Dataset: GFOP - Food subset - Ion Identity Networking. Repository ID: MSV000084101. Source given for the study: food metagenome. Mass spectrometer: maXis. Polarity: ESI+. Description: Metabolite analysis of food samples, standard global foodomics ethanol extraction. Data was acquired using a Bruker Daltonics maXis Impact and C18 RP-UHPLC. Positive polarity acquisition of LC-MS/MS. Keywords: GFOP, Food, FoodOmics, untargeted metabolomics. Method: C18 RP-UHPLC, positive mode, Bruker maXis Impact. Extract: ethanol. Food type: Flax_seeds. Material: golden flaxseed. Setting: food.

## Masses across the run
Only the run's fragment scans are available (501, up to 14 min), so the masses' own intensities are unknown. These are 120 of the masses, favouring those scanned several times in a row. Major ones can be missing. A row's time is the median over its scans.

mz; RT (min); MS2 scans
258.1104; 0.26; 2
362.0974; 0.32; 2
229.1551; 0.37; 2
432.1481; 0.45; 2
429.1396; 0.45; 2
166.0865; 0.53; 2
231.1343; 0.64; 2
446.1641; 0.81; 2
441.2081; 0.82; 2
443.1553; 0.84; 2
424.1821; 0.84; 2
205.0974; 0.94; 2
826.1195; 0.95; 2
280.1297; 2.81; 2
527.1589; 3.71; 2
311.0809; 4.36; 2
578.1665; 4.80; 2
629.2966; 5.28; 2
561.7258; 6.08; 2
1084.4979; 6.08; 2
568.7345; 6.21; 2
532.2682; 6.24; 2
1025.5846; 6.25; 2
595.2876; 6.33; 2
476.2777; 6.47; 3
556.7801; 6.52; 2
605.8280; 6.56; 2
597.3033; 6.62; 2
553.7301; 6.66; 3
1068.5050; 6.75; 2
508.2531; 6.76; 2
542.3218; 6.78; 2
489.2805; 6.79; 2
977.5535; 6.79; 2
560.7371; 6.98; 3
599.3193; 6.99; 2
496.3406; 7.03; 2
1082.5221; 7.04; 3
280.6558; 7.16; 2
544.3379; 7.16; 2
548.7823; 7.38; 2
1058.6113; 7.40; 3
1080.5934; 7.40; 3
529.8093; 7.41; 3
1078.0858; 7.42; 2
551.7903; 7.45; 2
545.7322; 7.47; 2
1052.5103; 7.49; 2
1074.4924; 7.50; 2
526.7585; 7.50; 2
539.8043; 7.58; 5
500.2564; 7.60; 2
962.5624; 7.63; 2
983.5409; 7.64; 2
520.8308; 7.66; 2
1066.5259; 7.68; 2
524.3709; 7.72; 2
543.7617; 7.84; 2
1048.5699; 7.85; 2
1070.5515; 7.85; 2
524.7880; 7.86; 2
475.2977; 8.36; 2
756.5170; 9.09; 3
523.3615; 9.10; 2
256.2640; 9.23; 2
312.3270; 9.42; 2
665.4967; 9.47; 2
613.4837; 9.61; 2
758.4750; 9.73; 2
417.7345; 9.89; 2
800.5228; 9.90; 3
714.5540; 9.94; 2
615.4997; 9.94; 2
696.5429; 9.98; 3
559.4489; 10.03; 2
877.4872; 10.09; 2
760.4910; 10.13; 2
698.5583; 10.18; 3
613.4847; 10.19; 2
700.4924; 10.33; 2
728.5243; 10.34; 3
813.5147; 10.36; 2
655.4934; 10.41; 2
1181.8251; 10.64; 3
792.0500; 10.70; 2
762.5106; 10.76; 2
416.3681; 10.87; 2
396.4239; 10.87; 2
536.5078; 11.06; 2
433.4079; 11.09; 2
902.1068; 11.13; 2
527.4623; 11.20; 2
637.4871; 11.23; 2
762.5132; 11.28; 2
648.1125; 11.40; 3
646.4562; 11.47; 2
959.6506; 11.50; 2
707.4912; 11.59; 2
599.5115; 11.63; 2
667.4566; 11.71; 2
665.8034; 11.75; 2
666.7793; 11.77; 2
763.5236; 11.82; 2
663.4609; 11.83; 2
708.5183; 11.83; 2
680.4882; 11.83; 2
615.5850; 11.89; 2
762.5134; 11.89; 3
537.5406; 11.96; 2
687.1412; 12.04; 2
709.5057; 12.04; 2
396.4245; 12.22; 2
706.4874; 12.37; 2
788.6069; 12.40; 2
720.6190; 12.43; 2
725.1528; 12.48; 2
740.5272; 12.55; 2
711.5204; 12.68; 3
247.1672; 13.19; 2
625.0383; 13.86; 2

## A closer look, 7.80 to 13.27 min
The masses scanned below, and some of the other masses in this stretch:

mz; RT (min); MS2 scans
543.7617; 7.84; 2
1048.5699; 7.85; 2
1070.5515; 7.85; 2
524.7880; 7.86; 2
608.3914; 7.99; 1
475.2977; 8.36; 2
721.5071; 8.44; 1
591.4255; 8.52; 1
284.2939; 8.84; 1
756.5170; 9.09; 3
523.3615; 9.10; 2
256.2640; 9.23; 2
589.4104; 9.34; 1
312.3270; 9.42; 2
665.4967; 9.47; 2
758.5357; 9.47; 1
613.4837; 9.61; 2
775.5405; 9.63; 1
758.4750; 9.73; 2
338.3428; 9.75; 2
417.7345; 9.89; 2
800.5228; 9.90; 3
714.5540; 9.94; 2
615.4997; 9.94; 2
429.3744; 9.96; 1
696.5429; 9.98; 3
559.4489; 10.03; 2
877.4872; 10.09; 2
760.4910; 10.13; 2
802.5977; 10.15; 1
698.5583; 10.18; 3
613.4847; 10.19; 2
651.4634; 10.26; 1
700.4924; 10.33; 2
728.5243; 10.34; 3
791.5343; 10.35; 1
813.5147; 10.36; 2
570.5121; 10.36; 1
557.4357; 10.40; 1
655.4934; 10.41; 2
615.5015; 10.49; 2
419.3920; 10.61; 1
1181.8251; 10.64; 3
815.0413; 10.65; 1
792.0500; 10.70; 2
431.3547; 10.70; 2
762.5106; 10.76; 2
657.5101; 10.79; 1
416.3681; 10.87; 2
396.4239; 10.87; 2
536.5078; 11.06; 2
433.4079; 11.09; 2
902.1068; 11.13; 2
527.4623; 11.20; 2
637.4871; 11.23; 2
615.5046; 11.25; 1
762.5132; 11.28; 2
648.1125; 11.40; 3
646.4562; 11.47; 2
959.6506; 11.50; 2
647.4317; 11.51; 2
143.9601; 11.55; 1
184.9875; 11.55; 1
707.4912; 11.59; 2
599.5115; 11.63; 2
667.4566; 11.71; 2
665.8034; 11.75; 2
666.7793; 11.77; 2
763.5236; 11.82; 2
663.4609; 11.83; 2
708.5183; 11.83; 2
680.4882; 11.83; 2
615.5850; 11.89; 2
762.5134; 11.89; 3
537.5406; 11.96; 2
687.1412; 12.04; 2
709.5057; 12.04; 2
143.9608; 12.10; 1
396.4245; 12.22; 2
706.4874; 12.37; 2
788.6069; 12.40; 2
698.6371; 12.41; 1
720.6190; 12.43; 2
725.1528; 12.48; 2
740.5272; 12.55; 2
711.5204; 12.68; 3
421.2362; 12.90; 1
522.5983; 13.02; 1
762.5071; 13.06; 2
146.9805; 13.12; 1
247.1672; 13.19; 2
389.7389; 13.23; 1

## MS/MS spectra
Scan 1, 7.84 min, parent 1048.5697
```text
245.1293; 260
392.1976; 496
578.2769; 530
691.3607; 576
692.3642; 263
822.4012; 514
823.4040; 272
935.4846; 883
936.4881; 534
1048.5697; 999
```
[M+H]+ of C57H77N9O8S; a weak lead is CCC(C)C1NC(=O)C(Cc2c[nH]c3ccccc23)NC(=O)C(Cc2ccccc2)NC(=O)C(Cc2ccccc2)NC(=O)C2CCCN2C(=O)C(CC(C)C)NC(=O)C(CC(C)C)NC(=O)C(CCSC)NC1=O or something close to it.
Possible structures for C57H77N9O8S [M+H]+ (probability):
  CCC(C)C1NC(=O)C(Cc2c[nH]c3ccccc23)NC(=O)C(Cc2ccccc2)NC(=O)C(Cc2ccccc2)NC(=O)C2CCCN2C(=O)C(CC(C)C)NC(=O)C(CC(C)C)NC(=O)C(CCSC)NC1=O, p=0.18
  CCC(C)C1NC(=O)C(Cc2c[nH]c3ccccc23)NC(=O)C(Cc2ccccc2)NC(=O)C(Cc2ccccc2)NC(=O)C2CCCN2C(=O)C(C(C)CC)NC(=O)C(C(C)CC)NC(=O)C(CCSC)NC1=O (in silico), p=0.08
  not listed, p=0.74
Peak formulas, by exact mass:
  1048.5697 precursor
  936.4881 C55H66N7O5S+
  935.4846 C51H67N8O7S+

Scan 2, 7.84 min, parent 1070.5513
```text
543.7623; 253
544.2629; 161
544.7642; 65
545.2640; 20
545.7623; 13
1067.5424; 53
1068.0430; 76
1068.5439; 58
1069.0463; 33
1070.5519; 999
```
Comes out with scan 1, and the two masses fit one molecule, C57H77N9O8S, as [M+H]+ there and [M+Na]+ here. The ion is then C57H77N9NaO8S+.

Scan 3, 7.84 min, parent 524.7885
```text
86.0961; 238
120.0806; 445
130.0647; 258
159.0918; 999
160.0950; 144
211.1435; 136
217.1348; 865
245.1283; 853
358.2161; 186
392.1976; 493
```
Small ions: 159.0918 C10H11N2+, 120.0806 C8H10N+, 86.0961 C5H12N+.

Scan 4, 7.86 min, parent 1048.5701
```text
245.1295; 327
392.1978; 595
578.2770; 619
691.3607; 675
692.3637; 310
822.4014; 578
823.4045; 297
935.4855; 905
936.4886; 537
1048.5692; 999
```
[M+H]+ of C57H77N9O8S; a weak lead is CCC(C)C1NC(=O)C(Cc2c[nH]c3ccccc23)NC(=O)C(Cc2ccccc2)NC(=O)C(Cc2ccccc2)NC(=O)C2CCCN2C(=O)C(CC(C)C)NC(=O)C(CC(C)C)NC(=O)C(CCSC)NC1=O or something close to it.
Possible structures for C57H77N9O8S [M+H]+ (probability):
  CCC(C)C1NC(=O)C(Cc2c[nH]c3ccccc23)NC(=O)C(Cc2ccccc2)NC(=O)C(Cc2ccccc2)NC(=O)C2CCCN2C(=O)C(CC(C)C)NC(=O)C(CC(C)C)NC(=O)C(CCSC)NC1=O, p=0.18
  CCC(C)C1NC(=O)C(Cc2c[nH]c3ccccc23)NC(=O)C(Cc2ccccc2)NC(=O)C(Cc2ccccc2)NC(=O)C2CCCN2C(=O)C(C(C)CC)NC(=O)C(C(C)CC)NC(=O)C(CCSC)NC1=O (in silico), p=0.08
  not listed, p=0.74
Peak formulas, by exact mass:
  1048.5692 precursor
  936.4886 C55H66N7O5S+
  935.4855 C51H67N8O7S+

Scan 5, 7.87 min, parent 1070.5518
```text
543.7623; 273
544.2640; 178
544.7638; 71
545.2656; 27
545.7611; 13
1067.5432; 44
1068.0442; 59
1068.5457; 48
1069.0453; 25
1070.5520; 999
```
Comes out with scan 1, and together they fit one molecule, C57H77N9O8S, as [M+H]+ there and [M+Na]+ here. So this ion is probably C57H77N9NaO8S+.

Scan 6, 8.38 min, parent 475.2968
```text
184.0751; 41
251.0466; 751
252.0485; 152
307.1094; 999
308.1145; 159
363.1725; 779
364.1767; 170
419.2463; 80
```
Likely formula C28H43O4P ([M+H]+, ion C28H44O4P+).
Peak formulas, by exact mass:
  363.1725 C20H28O4P+
  307.1094 C16H20O4P+
  251.0466 C12H12O4P+

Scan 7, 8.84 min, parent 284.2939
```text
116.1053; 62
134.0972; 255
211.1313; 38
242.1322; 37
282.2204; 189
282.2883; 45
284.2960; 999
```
Ion formula probably C18H38NO+.

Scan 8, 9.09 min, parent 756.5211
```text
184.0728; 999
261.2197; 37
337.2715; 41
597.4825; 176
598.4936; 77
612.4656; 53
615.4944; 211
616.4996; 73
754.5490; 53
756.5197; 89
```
Ion formula probably C41H75NO9P+. A better scan would help confirm this.
Peak formulas, by exact mass:
  756.5197 precursor
  184.0728 C5H15NO4P+

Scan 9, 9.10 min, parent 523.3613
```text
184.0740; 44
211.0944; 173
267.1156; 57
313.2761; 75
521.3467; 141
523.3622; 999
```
Ion formula probably C28H52NaO7+.

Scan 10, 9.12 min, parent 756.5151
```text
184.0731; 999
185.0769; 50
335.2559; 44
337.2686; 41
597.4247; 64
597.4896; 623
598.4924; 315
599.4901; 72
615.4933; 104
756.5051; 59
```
Ion formula probably C41H75NO9P+.
Peak formulas, by exact mass:
  597.4896 C39H65O4+
  184.0731 C5H15NO4P+

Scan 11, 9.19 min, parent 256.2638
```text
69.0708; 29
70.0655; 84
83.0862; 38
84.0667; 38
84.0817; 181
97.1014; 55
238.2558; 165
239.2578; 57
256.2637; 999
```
Ion formula probably C16H34NO+. The call may need more than this one scan.
Peak formulas, by exact mass:
  256.2637 precursor
  97.1014 C7H13+
  84.0817 C5H10N+
  83.0862 C6H11+
  70.0655 C4H8N+
  69.0708 C5H9+

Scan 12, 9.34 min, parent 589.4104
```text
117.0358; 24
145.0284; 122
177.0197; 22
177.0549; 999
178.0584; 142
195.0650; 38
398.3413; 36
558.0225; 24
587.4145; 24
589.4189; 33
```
Likely formula C35H56O7 ([M+H]+, ion C35H57O7+).
Possible structures for C35H56O7 [M+H]+ (probability):
  COc1cc(C=CC(=O)OCC2COC(=O)CCCCCCCCCCCCCCCCCCCCCO2)ccc1O, p=0.40
  not listed, p=0.60
Peak formulas, by exact mass:
  177.0549 C10H9O3+
  145.0284 C9H5O2+

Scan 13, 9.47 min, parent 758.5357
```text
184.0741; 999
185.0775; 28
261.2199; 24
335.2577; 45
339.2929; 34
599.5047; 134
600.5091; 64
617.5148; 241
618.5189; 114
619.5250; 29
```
Ion formula probably C41H77NO9P+.
Peak formulas, by exact mass:
  617.5148 C39H69O5+
  599.5047 C39H67O4+
  335.2577 C21H35O3+
  184.0741 C5H15NO4P+

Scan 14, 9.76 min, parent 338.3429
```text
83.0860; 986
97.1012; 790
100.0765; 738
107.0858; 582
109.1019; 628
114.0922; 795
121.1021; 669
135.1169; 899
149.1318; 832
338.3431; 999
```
Likely formula C22H43NO ([M+H]+, ion C22H44NO+).
Peak formulas, by exact mass:
  338.3431 precursor
  149.1318 C11H17+
  135.1169 C10H15+
  121.1021 C9H13+
  114.0922 C6H12NO+
  109.1019 C8H13+
  107.0858 C8H11+
  100.0765 C5H10NO+
  97.1012 C7H13+
  83.0860 C6H11+

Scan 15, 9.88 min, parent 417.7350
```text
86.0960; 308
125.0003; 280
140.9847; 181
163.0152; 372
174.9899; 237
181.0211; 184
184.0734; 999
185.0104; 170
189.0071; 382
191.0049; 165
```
Unassigned.

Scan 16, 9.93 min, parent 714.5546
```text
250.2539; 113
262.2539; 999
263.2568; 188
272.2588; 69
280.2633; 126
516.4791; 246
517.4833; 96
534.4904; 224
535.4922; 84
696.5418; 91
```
Tentatively the lipid HexCer 34:2;O3 (C40H75NO9, [M+H]+).
Peak formulas, by exact mass:
  696.5418 C40H74NO8+ (H2O lost)
  534.4904 C34H64NO3+
  516.4791 C34H62NO2+
  280.2633 C18H34NO+
  272.2588 C16H34NO2+
  262.2539 C18H32N+
  250.2539 C17H32N+

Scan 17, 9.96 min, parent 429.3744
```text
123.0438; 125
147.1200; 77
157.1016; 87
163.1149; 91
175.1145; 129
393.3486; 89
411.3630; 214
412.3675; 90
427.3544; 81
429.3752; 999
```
Ion formula probably C29H49O2+.

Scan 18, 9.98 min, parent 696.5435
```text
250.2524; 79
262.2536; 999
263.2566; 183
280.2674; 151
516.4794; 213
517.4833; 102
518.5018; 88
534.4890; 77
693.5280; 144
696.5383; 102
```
Elutes with scan 16, and the two masses fit one molecule, C40H75NO9, as [M+H]+ there and [M+H-H2O]+ here. Without that clue: Precursor loses C6H12O6 to 516.4794.

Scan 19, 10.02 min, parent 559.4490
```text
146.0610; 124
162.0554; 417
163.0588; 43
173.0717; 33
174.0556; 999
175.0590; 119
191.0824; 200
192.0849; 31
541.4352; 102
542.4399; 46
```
Likely formula C34H58N2O4 ([M+H]+, ion C34H59N2O4+).
Possible structures for C34H58N2O4 [M+H]+ (probability):
  CCCCCCCCCCCCCCCCCCCCCCCC(=O)NCCC1(O)C(=O)Nc2ccc(O)cc21 (in silico), p=0.17
  not listed, p=0.83
Peak formulas, by exact mass:
  191.0824 C10H11N2O2+
  174.0556 C10H8NO2+
  162.0554 C9H8NO2+
  146.0610 C9H8NO+

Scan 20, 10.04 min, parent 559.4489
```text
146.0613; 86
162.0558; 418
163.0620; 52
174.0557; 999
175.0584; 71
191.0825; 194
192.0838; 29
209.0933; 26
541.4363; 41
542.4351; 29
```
Likely formula C34H58N2O4 ([M+H]+, ion C34H59N2O4+).
Possible structures for C34H58N2O4 [M+H]+ (probability):
  CCCCCCCCCCCCCCCCCCCCCCCC(=O)NCCC1(O)C(=O)Nc2ccc(O)cc21 (in silico), p=0.17
  not listed, p=0.83
Peak formulas, by exact mass:
  541.4363 C34H57N2O3+ (H2O lost)
  191.0825 C10H11N2O2+
  174.0557 C10H8NO2+
  162.0558 C9H8NO2+

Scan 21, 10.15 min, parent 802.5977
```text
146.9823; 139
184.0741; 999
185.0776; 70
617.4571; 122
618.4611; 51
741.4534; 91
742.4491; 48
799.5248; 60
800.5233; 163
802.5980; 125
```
Probably PC 36:2;O, C44H84NO9P, as [M+H]+.
Peak formulas, by exact mass:
  802.5980 precursor
  617.4571 C34H66O7P+
  184.0741 C5H15NO4P+

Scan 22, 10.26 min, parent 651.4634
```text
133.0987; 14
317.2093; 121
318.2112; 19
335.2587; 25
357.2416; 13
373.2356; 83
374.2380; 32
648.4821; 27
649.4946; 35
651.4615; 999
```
Likely formula C39H64O6 ([M+Na]+, ion C39H64NaO6+).
Peak formulas, by exact mass:
  651.4615 precursor
  373.2356 C21H34NaO4+
  357.2416 C21H34NaO3+
  335.2587 C21H35O3+
  317.2093 C18H30NaO3+

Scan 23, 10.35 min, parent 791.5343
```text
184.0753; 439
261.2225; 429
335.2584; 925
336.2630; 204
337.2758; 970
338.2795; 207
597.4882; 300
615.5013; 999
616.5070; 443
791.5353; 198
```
Precursor loses C6H8O6 to 615.5013.

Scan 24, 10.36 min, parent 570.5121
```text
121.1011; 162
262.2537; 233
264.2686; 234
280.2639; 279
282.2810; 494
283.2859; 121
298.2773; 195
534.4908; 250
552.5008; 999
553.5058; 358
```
Ion formula probably C34H68NO5+. The call may need more than this one scan.
Peak formulas, by exact mass:
  552.5008 C34H66NO4+ (H2O lost)
  534.4908 C34H64NO3+ (2 H2O lost)
  280.2639 C18H34NO+
  264.2686 C18H34N+
  262.2537 C18H32N+
  121.1011 C9H13+

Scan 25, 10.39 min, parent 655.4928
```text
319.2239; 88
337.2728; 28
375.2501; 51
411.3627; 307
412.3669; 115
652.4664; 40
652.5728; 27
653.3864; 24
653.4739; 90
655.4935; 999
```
Ion formula probably C39H68NaO6+. A better scan would help confirm this.
Peak formulas, by exact mass:
  655.4935 precursor
  411.3627 C29H47O+
  375.2501 C21H36NaO4+
  337.2728 C19H38NaO3+
  319.2239 C18H32NaO3+

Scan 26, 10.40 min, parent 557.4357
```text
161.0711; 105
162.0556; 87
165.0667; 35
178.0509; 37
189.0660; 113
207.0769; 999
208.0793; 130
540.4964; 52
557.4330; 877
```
Tentative formulas, best first: C31H61N2O4S+ 0.46.

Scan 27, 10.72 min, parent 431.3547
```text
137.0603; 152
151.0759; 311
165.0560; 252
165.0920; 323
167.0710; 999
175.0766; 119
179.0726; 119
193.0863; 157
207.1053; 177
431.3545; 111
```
Likely formula C28H46O3 ([M+H]+, ion C28H47O3+).
Possible structures for C28H46O3 [M+H]+ (probability):
  CC1=C(C)C2=C(CCC(C)(CCCC(C)CCCC(C)CCCC(C)C)O2)C(=O)C1=O, p=0.11
  CC(=CCC1=C(O)C(C)=C(C)C(=O)C1=O)CCCC(C)CCCC(C)CCCC(C)C, p=0.06
  Cc1c(O)cc2c(c1C)OC(C)(CCCC(C)CCCC(C)CCCC(C)C)CC2=O, p=0.05
  Cc1c(O)cc2c(c1C=O)OC(C)(CCCC(C)CCCC(C)CCCC(C)C)CC2, p=0.03
  not listed, p=0.75
Peak formulas, by exact mass:
  431.3545 precursor
  193.0863 C11H13O3+
  175.0766 C11H11O2+
  167.0710 C9H11O3+
  165.0920 C10H13O2+
  151.0759 C9H11O2+
  137.0603 C8H9O2+

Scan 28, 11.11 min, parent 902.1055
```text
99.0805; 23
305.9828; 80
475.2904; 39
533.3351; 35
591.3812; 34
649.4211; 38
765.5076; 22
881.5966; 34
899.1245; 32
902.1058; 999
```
Small ions: 99.0805 C6H11O+.

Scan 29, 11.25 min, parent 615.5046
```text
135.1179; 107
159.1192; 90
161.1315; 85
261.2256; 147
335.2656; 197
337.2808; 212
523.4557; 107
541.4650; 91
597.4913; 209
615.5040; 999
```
No confident match or formula.

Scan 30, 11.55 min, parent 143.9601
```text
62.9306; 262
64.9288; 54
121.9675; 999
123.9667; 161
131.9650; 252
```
Likely inorganic or metal-containing ion.

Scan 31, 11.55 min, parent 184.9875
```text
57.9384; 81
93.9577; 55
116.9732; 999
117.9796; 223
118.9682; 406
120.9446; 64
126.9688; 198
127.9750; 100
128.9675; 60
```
Likely inorganic or metal-containing ion.

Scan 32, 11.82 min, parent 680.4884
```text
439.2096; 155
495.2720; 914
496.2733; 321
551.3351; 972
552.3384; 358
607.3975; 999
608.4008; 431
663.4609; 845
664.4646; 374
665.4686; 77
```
Precursor loses NH3 to 663.4609. Tentative formulas, best first: C35H71NO9P+ 0.14.

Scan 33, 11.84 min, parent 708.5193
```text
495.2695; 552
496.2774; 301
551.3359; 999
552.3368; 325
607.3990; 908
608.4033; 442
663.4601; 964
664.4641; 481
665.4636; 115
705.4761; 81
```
Tentative formulas, best first: C37H75NO9P+ 0.24.

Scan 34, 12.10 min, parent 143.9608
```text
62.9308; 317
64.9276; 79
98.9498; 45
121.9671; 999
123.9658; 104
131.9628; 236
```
Likely inorganic or metal-containing ion.

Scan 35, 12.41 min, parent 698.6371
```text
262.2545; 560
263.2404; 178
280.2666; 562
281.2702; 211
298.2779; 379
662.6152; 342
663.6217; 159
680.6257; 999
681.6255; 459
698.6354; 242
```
Precursor loses H2O to 680.6257, 2 H2O to 662.6152.

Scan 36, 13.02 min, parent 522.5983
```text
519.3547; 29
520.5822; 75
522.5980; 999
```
Ion formula C36H76N+; adduct and structure open.

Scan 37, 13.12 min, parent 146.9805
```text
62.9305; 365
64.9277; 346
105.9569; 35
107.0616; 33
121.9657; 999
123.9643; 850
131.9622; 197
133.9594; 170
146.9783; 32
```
Likely inorganic or metal-containing ion.

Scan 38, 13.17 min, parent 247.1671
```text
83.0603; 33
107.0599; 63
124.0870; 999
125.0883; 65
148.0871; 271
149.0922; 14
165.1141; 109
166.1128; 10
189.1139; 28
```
Ion formula probably C12H19N6+.
Peak formulas, by exact mass:
  165.1141 C8H13N4+ (C4H6N2 lost)
  148.0871 C8H10N3+ (C4H9N3 lost)
  124.0870 C6H10N3+
  107.0599 C6H7N2+

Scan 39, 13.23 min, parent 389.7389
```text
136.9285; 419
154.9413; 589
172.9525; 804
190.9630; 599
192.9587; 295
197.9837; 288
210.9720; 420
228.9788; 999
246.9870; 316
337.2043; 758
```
Likely inorganic or metal-containing ion.

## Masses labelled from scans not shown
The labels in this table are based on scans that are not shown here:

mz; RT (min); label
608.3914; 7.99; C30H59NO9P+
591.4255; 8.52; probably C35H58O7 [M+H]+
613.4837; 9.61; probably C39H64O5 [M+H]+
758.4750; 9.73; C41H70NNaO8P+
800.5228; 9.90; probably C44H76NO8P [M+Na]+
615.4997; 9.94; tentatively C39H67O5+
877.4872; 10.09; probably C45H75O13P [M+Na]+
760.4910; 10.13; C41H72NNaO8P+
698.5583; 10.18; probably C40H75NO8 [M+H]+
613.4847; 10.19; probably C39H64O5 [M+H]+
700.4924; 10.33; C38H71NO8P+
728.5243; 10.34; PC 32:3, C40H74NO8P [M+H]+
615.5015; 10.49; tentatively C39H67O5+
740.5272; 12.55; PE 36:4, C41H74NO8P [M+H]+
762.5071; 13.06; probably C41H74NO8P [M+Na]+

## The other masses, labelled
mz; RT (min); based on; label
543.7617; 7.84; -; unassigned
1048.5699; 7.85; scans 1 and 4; tentatively CCC(C)C1NC(=O)C(Cc2c[nH]c3ccccc23)NC(=O)C(Cc2ccccc2)NC(=O)C(Cc2ccccc2)NC(=O)C2CCCN2C(=O)C(CC(C)C)NC(=O)C(CC(C)C)NC(=O)C(CCSC)NC1=O or an isomer, C57H77N9O8S [M+H]+
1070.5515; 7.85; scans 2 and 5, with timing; probably [M+Na]+ of the molecule that gives 1048.5699 (C57H77N9O8S)
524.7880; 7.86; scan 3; unassigned
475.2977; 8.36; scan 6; probably C28H43O4P [M+H]+
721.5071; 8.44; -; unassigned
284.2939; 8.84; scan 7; tentatively C18H38NO+
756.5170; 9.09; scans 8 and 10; tentatively C41H75NO9P+
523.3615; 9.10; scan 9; tentatively C28H52NaO7+
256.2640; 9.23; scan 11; tentatively C16H34NO+
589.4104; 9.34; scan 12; probably C35H56O7 [M+H]+
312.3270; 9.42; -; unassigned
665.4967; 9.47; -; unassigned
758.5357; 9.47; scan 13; tentatively C41H77NO9P+
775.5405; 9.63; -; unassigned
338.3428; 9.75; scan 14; probably C22H43NO [M+H]+
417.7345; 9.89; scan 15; unassigned
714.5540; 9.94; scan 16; tentatively HexCer 34:2;O3, C40H75NO9 [M+H]+
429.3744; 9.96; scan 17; tentatively C29H49O2+
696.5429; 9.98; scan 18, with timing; probably [M+H-H2O]+ of the molecule that gives 714.5540 (tentatively HexCer 34:2;O3)
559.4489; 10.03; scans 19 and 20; probably C34H58N2O4 [M+H]+
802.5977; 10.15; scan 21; likely PC 36:2;O, C44H84NO9P [M+H]+
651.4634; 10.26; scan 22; probably C39H64O6 [M+Na]+
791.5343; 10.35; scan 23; unassigned
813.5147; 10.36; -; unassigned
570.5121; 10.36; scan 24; tentatively C34H68NO5+
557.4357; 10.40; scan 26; unassigned
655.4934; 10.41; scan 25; tentatively C39H68NaO6+
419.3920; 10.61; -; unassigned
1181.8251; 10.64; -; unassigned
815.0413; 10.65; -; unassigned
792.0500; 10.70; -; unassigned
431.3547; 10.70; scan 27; probably C28H46O3 [M+H]+
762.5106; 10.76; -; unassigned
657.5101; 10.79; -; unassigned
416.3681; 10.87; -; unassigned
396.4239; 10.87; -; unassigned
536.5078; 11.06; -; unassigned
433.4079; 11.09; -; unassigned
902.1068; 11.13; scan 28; unassigned
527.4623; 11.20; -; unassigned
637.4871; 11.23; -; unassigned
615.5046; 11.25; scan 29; unassigned
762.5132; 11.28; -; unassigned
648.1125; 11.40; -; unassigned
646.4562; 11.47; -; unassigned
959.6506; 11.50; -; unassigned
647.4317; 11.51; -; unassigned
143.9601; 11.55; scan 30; probably an inorganic or metal-containing ion
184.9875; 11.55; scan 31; probably an inorganic or metal-containing ion
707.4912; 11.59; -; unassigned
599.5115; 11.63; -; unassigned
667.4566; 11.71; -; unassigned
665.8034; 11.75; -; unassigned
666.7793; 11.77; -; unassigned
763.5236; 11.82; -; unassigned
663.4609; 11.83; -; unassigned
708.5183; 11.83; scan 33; unassigned
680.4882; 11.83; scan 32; unassigned
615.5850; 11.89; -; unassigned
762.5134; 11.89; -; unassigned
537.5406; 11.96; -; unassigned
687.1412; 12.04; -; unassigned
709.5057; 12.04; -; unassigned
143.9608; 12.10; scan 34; probably an inorganic or metal-containing ion
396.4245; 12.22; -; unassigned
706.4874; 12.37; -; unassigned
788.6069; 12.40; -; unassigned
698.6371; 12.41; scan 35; unassigned
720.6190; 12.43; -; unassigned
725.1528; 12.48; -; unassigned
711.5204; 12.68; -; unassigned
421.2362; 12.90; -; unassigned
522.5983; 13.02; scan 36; probably C36H76N+
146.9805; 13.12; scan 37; probably an inorganic or metal-containing ion
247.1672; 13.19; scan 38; tentatively C12H19N6+
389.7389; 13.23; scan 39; probably an inorganic or metal-containing ion

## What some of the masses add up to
- At 7.85 min, 2 masses probably come from one molecule, tentatively CCC(C)C1NC(=O)C(Cc2c[nH]c3ccccc23)NC(=O)C(Cc2ccccc2)NC(=O)C(Cc2ccccc2)NC(=O)C2CCCN2C(=O)C(CC(C)C)NC(=O)C(CC(C)C)NC(=O)C(CCSC)NC1=O or an isomer (C57H77N9O8S): 1048.5699 [M+H]+ and 1070.5515 [M+Na]+.
- At 9.94 min, 2 masses probably come from one molecule, tentatively HexCer 34:2;O3 (C40H75NO9): 714.5540 [M+H]+ and 696.5429 [M+H-H2O]+.